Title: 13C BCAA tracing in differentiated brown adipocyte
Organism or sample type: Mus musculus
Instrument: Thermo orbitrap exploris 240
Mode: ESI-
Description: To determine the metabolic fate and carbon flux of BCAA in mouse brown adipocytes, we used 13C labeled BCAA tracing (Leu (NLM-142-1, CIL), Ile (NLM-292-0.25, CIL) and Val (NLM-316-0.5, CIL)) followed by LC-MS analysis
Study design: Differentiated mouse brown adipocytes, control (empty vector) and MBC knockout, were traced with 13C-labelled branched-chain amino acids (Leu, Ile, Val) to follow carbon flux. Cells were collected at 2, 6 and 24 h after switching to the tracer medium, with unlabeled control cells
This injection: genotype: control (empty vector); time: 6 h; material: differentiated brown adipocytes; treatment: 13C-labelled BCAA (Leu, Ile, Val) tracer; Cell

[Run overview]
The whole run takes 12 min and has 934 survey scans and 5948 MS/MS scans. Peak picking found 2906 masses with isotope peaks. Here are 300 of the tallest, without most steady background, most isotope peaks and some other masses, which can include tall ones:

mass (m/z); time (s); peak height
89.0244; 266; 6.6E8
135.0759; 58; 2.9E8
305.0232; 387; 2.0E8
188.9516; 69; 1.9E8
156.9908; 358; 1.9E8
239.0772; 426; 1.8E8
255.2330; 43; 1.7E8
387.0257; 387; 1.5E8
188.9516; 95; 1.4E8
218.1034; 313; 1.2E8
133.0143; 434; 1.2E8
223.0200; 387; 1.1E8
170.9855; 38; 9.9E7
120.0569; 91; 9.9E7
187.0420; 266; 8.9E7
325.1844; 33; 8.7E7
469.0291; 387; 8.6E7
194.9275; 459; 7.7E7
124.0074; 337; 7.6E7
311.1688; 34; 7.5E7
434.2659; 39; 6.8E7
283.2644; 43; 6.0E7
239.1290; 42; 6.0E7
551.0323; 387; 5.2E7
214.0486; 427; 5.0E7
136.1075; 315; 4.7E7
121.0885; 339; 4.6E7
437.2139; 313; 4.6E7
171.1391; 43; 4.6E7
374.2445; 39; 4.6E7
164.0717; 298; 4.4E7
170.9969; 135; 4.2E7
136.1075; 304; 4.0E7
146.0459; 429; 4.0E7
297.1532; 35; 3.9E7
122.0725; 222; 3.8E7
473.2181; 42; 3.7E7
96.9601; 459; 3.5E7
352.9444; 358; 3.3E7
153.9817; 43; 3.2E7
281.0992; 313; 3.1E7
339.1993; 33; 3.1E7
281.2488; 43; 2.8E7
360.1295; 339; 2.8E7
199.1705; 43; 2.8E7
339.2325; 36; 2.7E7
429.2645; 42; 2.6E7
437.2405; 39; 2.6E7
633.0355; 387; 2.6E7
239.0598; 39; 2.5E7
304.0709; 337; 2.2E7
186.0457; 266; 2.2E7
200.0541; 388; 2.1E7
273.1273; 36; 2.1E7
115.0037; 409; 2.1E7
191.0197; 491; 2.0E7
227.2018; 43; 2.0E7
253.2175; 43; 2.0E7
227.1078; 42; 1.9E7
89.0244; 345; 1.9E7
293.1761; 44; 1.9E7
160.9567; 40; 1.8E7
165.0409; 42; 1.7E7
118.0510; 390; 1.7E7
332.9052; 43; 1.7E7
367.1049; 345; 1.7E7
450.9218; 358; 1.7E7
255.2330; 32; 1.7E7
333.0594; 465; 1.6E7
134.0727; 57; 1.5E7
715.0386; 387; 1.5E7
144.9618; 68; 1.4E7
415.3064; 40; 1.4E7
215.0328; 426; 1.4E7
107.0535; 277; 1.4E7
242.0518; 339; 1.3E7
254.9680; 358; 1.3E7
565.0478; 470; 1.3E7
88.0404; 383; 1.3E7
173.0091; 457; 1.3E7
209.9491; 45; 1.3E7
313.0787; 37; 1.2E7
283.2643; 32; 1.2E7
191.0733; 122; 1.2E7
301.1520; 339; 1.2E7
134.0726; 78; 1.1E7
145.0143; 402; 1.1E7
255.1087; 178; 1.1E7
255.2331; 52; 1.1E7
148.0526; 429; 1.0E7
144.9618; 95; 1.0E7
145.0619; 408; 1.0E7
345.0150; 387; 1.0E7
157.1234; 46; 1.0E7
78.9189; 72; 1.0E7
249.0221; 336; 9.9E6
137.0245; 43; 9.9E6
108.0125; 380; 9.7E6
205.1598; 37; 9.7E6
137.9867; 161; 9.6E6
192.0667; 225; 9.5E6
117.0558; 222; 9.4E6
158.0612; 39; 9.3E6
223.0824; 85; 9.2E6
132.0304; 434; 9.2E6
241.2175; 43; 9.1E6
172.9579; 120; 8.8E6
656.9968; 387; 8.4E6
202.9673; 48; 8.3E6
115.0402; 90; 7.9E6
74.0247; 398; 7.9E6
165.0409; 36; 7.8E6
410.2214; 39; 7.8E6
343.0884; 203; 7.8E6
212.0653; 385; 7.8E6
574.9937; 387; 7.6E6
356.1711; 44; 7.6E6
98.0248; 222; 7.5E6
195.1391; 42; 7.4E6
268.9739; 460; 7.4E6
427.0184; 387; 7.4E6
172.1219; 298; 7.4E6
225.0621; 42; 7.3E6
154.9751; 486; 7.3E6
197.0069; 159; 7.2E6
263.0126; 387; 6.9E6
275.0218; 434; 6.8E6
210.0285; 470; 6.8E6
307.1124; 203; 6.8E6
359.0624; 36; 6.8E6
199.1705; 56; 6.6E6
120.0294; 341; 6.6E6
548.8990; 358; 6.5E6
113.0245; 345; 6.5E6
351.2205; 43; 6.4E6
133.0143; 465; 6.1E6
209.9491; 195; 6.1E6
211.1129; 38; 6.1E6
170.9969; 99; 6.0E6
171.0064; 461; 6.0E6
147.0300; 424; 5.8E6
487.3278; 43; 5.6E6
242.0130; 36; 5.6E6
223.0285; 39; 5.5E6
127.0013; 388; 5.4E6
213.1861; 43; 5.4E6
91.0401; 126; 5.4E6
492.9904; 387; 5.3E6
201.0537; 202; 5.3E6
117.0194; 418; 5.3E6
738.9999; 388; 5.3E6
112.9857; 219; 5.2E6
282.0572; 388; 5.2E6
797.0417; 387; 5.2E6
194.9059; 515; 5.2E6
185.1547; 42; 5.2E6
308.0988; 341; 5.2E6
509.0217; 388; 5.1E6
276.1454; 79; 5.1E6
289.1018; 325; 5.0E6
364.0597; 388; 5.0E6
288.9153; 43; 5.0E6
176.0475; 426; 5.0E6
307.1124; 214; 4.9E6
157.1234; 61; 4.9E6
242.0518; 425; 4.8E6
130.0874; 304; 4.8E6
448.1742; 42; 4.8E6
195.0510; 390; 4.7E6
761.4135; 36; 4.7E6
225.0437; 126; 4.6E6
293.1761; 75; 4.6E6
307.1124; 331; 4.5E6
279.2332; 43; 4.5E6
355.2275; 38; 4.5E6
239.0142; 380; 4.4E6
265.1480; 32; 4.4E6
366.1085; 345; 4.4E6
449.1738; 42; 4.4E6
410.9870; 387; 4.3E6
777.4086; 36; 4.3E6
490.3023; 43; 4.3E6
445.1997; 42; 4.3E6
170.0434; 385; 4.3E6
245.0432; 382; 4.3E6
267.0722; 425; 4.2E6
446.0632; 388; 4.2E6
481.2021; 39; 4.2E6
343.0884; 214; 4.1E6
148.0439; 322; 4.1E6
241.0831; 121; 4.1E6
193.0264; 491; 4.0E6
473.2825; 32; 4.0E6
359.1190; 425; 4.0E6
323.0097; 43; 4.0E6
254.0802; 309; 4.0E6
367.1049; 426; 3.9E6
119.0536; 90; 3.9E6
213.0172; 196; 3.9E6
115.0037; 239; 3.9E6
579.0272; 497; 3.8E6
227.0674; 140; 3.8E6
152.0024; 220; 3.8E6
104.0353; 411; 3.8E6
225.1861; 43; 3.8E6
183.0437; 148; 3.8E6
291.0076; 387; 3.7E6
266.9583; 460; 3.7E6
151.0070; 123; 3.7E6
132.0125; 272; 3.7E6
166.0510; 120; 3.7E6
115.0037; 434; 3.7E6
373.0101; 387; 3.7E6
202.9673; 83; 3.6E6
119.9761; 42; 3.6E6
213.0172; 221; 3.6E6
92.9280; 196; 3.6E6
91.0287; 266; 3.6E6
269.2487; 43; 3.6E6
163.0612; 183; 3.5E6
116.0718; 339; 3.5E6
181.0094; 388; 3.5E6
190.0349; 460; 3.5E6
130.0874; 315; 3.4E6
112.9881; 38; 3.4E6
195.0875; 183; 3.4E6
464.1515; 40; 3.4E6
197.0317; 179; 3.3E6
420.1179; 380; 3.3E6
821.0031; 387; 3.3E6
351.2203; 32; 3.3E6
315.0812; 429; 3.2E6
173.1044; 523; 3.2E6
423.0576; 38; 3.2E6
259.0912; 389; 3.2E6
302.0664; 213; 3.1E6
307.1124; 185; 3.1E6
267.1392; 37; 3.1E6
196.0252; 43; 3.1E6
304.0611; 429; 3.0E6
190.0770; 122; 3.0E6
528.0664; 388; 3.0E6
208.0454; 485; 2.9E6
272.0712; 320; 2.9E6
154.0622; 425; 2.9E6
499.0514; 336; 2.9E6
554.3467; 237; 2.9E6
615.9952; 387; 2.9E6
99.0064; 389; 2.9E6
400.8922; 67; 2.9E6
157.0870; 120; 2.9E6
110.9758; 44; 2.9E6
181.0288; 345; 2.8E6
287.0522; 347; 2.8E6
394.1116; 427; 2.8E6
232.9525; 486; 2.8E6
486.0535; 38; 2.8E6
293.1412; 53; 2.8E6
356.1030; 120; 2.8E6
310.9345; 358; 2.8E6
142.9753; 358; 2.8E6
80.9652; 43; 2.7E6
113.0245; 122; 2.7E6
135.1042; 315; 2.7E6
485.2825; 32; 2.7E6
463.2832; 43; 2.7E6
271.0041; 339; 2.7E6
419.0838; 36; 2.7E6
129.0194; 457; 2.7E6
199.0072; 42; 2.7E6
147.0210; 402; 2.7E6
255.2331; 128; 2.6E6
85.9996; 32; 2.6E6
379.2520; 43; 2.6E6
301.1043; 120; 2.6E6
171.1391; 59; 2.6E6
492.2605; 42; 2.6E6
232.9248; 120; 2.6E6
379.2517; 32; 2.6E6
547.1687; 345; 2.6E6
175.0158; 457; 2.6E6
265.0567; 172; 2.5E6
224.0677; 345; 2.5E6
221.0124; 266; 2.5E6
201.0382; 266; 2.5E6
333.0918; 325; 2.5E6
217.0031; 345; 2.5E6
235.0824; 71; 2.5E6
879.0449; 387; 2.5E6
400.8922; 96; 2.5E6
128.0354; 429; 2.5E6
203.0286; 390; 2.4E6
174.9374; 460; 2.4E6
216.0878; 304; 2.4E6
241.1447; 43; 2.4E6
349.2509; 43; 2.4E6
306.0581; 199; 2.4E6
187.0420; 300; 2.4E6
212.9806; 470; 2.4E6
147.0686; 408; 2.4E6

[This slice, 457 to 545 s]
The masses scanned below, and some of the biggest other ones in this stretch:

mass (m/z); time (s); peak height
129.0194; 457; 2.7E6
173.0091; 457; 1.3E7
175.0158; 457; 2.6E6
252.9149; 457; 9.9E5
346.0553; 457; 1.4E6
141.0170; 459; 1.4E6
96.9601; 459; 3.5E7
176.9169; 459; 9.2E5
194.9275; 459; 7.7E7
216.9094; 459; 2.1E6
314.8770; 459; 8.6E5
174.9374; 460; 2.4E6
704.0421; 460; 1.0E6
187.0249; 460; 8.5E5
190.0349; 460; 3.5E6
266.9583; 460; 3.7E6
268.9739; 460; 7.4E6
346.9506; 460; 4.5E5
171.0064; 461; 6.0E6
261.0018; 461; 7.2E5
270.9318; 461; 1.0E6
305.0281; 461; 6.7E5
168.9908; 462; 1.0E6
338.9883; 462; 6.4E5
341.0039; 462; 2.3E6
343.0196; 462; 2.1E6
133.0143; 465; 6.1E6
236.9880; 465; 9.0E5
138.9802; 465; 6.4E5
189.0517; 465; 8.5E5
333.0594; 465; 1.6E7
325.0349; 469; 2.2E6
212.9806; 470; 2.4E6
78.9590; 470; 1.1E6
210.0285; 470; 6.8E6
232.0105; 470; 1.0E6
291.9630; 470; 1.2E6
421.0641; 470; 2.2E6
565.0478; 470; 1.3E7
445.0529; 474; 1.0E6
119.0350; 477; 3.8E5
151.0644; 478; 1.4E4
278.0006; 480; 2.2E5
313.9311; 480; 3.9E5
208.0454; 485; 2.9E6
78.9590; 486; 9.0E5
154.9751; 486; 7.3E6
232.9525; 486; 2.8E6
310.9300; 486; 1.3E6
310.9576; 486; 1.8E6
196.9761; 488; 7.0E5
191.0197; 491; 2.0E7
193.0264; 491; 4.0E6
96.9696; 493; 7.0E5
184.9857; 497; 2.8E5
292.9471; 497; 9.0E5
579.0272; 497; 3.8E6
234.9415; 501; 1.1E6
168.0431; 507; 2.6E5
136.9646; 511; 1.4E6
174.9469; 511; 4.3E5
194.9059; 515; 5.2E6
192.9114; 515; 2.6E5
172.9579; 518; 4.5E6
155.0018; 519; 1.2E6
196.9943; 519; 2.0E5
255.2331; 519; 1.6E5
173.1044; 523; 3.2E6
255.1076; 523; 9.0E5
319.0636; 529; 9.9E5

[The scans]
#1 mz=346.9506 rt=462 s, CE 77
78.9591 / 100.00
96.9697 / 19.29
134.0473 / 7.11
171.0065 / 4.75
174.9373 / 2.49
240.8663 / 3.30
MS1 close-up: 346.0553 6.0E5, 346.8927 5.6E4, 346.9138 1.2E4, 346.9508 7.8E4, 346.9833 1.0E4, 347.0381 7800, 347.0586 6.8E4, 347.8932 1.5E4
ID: Reads as inorganic or metal-containing ion. The spectrum may be mixed.

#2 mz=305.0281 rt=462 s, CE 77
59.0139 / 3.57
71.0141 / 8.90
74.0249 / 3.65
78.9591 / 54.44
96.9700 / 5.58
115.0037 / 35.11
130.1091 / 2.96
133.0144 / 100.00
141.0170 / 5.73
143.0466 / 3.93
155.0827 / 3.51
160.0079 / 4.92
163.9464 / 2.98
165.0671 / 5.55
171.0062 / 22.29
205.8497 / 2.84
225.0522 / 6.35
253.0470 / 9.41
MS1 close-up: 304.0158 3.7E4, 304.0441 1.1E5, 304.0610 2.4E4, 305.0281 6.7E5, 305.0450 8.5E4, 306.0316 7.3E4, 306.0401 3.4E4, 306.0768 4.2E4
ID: Fragment formulas: 171.0062 C3H8O6P-, 133.0144 C4H5O5-, 115.0037 C4H3O4-, 96.9700 H2O4P-, 78.9591 O3P-, 71.0141 C3H3O2-. Tentative composition C7H14O11P-.

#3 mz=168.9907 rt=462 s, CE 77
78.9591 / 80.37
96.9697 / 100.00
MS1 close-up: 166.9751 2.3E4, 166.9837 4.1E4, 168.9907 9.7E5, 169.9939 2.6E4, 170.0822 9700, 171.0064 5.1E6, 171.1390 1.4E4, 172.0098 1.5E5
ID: Assigned product ions: 96.9697 H2O4P-, 78.9591 O3P-. Tentatively Glyceraldehyde 3-phosphate, O=CC(O)COP(=O)(O)O (C3H7O6P, [M-H]-).
Structure candidates for C3H7O6P [M-H]-, most likely first: Glyceraldehyde 3-phosphate, O=CC(O)COP(=O)(O)O, p=61%; not listed, p=39%

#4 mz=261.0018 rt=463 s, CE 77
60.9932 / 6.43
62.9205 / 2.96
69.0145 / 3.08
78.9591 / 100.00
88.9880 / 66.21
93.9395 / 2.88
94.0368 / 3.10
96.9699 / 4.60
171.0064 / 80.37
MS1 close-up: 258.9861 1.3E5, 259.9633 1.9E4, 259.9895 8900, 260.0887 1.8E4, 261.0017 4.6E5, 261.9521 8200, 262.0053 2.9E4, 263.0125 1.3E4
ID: Assigned ions: 171.0064 C3H8O6P-, 88.9880 C2HO4-, 78.9591 O3P-, 60.9932 CHO3-. Tentative composition C5H10O10P-.

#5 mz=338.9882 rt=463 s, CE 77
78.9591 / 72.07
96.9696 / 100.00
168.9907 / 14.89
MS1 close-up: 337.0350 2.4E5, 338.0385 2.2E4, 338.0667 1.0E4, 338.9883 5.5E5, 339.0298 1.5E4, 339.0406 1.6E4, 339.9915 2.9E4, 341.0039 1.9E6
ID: Comes out with scan 3, and the two masses fit one molecule, C3H7O6P, as [M-H]- there and [2M-H]- here. That would make the ion C6H13O12P2-.

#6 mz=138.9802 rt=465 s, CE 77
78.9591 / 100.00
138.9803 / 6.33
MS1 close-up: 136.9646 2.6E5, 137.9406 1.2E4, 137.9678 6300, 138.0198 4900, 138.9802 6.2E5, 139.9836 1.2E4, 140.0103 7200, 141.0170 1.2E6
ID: Ion formula C2H4O5P-; adduct and structure open.

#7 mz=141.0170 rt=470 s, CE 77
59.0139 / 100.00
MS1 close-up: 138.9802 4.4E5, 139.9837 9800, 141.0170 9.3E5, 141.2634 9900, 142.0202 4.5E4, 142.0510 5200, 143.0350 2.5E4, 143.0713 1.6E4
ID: C4H6NaO4-; most likely C4H8O4 as [M+Na-2H]-. No structure assigned. Another ion of the same compound would help confirm this.

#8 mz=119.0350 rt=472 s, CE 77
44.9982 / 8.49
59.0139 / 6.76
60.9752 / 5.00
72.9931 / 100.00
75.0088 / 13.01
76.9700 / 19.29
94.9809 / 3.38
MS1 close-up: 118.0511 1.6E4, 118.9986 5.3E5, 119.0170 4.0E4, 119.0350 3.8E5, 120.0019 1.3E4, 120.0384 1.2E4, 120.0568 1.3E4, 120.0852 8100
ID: Fragments: 75.0088 C2H3O3-, 72.9931 C2HO3-, 44.9982 CHO2-. Ion formula C4H7O4-; adduct and structure open.

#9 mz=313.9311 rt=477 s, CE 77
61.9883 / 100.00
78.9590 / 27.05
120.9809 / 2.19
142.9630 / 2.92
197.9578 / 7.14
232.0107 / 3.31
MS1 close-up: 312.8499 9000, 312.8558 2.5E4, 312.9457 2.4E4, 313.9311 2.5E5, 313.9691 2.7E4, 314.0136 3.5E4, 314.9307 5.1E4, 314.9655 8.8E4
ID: Reads as inorganic or metal-containing ion. A better scan would help confirm this.

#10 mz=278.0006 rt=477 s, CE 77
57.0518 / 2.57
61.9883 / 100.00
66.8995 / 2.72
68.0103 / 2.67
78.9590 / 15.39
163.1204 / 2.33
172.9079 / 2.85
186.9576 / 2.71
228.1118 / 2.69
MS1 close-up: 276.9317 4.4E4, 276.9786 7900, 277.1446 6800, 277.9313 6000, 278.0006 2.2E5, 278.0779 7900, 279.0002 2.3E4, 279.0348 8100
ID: Candidate ion formulas, none certain: C7H9N3O5PS-, score 0.56. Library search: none.

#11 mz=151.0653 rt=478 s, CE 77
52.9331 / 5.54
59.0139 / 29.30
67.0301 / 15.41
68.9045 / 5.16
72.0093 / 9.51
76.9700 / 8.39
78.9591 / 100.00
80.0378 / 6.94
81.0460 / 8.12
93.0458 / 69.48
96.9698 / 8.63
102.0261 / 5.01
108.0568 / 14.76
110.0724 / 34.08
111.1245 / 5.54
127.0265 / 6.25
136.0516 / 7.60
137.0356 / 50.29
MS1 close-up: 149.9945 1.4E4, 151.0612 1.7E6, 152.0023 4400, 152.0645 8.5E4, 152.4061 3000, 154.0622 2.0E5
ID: By mass alone: 72.0093 C2H2NO2-. Formula: undetermined. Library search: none. The spectrum may be mixed.

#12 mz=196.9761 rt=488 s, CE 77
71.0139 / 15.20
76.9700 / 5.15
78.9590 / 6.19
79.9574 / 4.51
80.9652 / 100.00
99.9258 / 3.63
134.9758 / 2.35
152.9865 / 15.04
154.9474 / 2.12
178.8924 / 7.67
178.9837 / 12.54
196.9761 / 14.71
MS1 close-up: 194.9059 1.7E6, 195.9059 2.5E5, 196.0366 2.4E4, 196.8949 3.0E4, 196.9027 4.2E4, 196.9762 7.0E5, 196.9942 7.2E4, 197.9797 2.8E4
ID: Fragment formulas: 152.9865 C3H5O5S-, 80.9652 HO3S-, 71.0139 C3H3O2-. C4H5O7S-; most likely C4H6O7S as [M-H]-. No structure assigned.
Structure candidates for C4H6O7S [M-H]-, most likely first: Sulfosuccinic acid, O=C(O)CC(C(=O)O)S(=O)(=O)O, p=38%; 2-(sulfomethyl)propanedioic acid, O=C(O)C(CS(=O)(=O)O)C(=O)O, p=9%; 2-hydroxy-3-oxo-2-sulfobutanoic acid, CC(=O)C(O)(C(=O)O)S(=O)(=O)O, p=3%; not listed, p=50%

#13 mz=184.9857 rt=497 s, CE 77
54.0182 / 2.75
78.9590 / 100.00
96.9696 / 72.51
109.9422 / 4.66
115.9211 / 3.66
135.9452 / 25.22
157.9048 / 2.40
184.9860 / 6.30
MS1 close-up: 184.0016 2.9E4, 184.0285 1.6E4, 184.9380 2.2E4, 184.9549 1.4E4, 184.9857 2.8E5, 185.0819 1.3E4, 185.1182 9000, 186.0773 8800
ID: Assigned ions: 96.9696 H2O4P-, 78.9590 O3P-. Ion formula C3H6O7P-; adduct and structure open.

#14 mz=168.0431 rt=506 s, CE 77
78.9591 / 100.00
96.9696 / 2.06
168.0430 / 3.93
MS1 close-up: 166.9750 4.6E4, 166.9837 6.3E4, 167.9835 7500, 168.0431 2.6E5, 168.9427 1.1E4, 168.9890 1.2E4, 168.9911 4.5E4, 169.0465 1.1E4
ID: C4H11NO4P-; most likely C4H12NO4P as [M-H]-. No structure assigned.
Structure candidates for C4H12NO4P [M-H]-, most likely first: Demanyl phosphate, CN(C)CCOP(=O)(O)O, p=46%; 2-(ethylamino)ethyl dihydrogen phosphate, CCNCCOP(=O)(O)O, p=9%; (2-amino-2-methylpropyl) dihydrogen phosphate, CC(C)(N)COP(=O)(O)O, p=3%; not listed, p=42%

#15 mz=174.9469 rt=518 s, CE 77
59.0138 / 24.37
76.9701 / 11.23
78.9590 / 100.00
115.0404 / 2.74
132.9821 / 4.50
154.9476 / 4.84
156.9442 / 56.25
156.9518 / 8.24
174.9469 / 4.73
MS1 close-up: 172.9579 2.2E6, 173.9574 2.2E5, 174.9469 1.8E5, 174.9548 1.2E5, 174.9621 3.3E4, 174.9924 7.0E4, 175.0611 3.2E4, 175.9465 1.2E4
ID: Reads as inorganic or metal-containing ion. The spectrum may be mixed.

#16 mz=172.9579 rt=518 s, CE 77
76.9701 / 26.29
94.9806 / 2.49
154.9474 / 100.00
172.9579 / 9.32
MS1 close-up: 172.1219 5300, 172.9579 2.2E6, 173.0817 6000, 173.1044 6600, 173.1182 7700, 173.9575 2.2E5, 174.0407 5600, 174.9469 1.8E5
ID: Reads as inorganic or metal-containing ion.

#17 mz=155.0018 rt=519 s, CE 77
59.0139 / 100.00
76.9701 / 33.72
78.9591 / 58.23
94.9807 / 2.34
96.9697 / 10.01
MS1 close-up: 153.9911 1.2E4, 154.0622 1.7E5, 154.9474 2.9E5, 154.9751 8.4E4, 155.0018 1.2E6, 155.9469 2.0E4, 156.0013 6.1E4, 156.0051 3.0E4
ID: Reads as inorganic or metal-containing ion.

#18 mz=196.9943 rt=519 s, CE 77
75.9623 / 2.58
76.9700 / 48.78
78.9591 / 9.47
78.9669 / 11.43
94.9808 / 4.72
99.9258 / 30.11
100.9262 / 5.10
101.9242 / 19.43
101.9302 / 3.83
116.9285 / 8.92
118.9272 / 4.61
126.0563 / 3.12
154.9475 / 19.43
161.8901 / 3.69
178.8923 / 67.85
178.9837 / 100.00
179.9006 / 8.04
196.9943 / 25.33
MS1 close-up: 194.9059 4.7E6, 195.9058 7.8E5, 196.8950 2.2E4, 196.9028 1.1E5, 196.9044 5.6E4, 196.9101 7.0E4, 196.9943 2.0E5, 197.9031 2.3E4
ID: Reads as inorganic or metal-containing ion. The spectrum may be mixed.

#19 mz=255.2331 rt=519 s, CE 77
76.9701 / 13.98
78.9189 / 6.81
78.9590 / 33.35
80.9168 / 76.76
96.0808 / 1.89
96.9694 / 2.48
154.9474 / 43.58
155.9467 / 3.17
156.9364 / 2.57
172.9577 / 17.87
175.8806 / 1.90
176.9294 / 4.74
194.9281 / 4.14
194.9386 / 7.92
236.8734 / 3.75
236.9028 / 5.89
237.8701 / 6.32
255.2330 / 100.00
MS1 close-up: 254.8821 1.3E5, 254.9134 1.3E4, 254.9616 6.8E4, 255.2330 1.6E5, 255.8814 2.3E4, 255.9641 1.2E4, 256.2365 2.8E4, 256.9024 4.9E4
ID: Ion formula C16H31O2-; adduct and structure open. Some main peaks are unassigned, so the spectrum may be mixed. The spectrum may be mixed.

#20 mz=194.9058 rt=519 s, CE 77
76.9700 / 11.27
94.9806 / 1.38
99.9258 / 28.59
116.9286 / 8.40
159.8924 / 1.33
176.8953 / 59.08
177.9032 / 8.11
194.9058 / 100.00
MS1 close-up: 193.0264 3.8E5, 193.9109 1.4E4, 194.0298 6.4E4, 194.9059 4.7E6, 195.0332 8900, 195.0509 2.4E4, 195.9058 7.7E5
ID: Reads as inorganic or metal-containing ion.

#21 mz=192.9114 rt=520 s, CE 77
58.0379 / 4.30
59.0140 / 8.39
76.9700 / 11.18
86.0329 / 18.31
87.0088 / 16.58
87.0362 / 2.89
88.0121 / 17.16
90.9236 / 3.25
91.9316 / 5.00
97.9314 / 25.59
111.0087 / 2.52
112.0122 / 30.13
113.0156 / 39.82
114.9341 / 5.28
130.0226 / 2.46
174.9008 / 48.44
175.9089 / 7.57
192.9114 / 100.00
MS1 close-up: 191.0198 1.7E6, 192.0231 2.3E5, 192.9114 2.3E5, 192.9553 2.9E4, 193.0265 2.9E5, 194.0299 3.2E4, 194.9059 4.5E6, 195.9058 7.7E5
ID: Reads as inorganic or metal-containing ion. The spectrum may be mixed.

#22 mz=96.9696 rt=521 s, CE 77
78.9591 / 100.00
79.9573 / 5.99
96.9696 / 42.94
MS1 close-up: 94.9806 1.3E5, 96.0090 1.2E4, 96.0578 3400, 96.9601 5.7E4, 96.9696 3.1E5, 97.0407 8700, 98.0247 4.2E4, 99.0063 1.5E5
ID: Reads as inorganic or metal-containing ion.

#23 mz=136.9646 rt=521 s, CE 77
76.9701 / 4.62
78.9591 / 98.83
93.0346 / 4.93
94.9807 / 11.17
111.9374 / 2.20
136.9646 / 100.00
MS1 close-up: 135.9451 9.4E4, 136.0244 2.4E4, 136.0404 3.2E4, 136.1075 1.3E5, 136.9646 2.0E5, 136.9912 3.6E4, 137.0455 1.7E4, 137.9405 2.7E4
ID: Tentative composition C2H2O5P-.
Structure candidates for C2H3O5P [M-H]-, most likely first: O=C1COP(=O)(O)O1 (in silico), p=11%; not listed, p=89%

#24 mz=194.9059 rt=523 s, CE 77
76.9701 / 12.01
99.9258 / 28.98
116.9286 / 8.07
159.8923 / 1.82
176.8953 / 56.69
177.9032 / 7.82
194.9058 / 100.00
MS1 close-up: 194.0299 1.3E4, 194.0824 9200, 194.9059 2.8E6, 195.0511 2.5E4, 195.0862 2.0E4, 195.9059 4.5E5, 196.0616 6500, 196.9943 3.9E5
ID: Reads as inorganic or metal-containing ion.

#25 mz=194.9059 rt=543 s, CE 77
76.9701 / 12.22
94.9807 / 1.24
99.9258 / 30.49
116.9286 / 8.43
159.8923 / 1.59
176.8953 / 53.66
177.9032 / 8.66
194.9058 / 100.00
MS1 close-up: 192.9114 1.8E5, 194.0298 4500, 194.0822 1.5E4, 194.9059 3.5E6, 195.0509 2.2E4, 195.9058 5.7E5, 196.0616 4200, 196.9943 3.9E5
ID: Reads as inorganic or metal-containing ion.

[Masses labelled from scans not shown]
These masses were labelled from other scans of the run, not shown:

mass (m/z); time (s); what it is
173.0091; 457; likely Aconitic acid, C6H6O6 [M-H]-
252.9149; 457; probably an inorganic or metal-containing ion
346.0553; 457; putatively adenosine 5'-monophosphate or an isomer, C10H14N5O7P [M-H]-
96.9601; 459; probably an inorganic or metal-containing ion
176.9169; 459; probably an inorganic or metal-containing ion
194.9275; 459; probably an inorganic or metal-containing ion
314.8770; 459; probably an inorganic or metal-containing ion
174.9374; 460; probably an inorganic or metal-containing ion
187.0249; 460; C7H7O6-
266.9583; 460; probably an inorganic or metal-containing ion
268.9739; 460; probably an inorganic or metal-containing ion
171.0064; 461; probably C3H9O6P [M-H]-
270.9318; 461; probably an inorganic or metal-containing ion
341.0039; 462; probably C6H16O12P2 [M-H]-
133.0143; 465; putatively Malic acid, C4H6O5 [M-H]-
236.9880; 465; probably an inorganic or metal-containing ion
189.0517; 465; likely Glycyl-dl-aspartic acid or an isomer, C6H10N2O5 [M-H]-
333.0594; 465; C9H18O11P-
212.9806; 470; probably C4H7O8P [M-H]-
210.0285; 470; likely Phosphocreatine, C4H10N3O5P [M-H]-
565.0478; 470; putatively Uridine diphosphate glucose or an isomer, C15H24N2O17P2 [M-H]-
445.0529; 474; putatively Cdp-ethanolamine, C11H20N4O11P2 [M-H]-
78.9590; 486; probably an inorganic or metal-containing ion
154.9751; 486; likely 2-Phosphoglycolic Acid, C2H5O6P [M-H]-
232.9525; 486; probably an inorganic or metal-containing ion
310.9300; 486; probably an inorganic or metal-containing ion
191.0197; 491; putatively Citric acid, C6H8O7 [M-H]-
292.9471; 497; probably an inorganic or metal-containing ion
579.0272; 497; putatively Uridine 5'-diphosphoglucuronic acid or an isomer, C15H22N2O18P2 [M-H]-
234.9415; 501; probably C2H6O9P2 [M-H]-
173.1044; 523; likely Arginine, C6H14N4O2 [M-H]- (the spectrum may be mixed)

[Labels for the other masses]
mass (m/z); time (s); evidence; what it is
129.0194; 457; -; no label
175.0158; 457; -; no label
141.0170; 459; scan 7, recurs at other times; probably C4H8O4 [M+Na-2H]- (perhaps background, or a peak's tail)
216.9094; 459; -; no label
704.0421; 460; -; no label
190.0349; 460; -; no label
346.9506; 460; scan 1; probably an inorganic or metal-containing ion
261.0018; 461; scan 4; tentatively C5H10O10P-
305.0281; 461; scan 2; tentatively C7H14O11P-
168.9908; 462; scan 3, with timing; tentatively Glyceraldehyde 3-phosphate, C3H7O6P [M-H]-, though it may just be [M+Cl]- of the molecule that gives 133.0143 (putatively Malic acid)
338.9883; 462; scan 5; C6H13O12P2-
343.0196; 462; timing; probably [2M-H]- of the molecule that gives 171.0064 (C3H9O6P)
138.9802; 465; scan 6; C2H4O5P-
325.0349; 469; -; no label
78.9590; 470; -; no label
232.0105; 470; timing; probably [M+Na-2H]- of the molecule that gives 210.0285 (likely Phosphocreatine)
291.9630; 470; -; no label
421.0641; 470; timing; probably [2M-H]- of the molecule that gives 210.0285 (likely Phosphocreatine)
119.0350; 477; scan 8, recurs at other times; C4H7O4- (perhaps background, or a peak's tail)
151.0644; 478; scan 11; no label
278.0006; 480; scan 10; no label
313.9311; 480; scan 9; probably an inorganic or metal-containing ion
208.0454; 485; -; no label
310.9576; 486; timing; probably [2M-H]- of the molecule that gives 154.9751 (likely 2-Phosphoglycolic Acid)
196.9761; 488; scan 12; probably C4H6O7S [M-H]-
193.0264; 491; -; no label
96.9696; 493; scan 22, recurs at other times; probably an inorganic or metal-containing ion (perhaps background, or a peak's tail)
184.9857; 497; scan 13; C3H6O7P-
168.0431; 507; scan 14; probably C4H12NO4P [M-H]-
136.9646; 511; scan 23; tentatively C2H2O5P-
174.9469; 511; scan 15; probably an inorganic or metal-containing ion
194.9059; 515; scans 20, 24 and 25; probably an inorganic or metal-containing ion
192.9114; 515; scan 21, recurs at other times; probably an inorganic or metal-containing ion (perhaps background, or a peak's tail)
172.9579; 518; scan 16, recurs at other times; probably an inorganic or metal-containing ion (perhaps background, or a peak's tail)
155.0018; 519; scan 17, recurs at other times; probably an inorganic or metal-containing ion (perhaps background, or a peak's tail)
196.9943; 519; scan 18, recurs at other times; probably an inorganic or metal-containing ion (perhaps background, or a peak's tail)
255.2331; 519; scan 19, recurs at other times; probably C16H31O2- (the spectrum may be mixed) (perhaps background, or a peak's tail)
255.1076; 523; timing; probably [M-H+CH3COONa]- of the molecule that gives 173.1044 (likely Arginine)
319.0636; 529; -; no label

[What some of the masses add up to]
- At 461 s, 2 masses probably come from one molecule, C3H9O6P: 171.0064 [M-H]- and 343.0196 [2M-H]-.
- At 470 s, 3 masses probably come from one molecule, likely Phosphocreatine (C4H10N3O5P): 210.0285 [M-H]-, 232.0105 [M+Na-2H]- and 421.0641 [2M-H]-.
- At 486 s, 2 masses probably come from one molecule, likely 2-Phosphoglycolic Acid (C2H5O6P): 154.9751 [M-H]- and 310.9576 [2M-H]-.
- At 523 s, 2 masses probably come from one molecule, likely Arginine (C6H14N4O2): 173.1044 [M-H]- and 255.1076 [M-H+CH3COONa]-.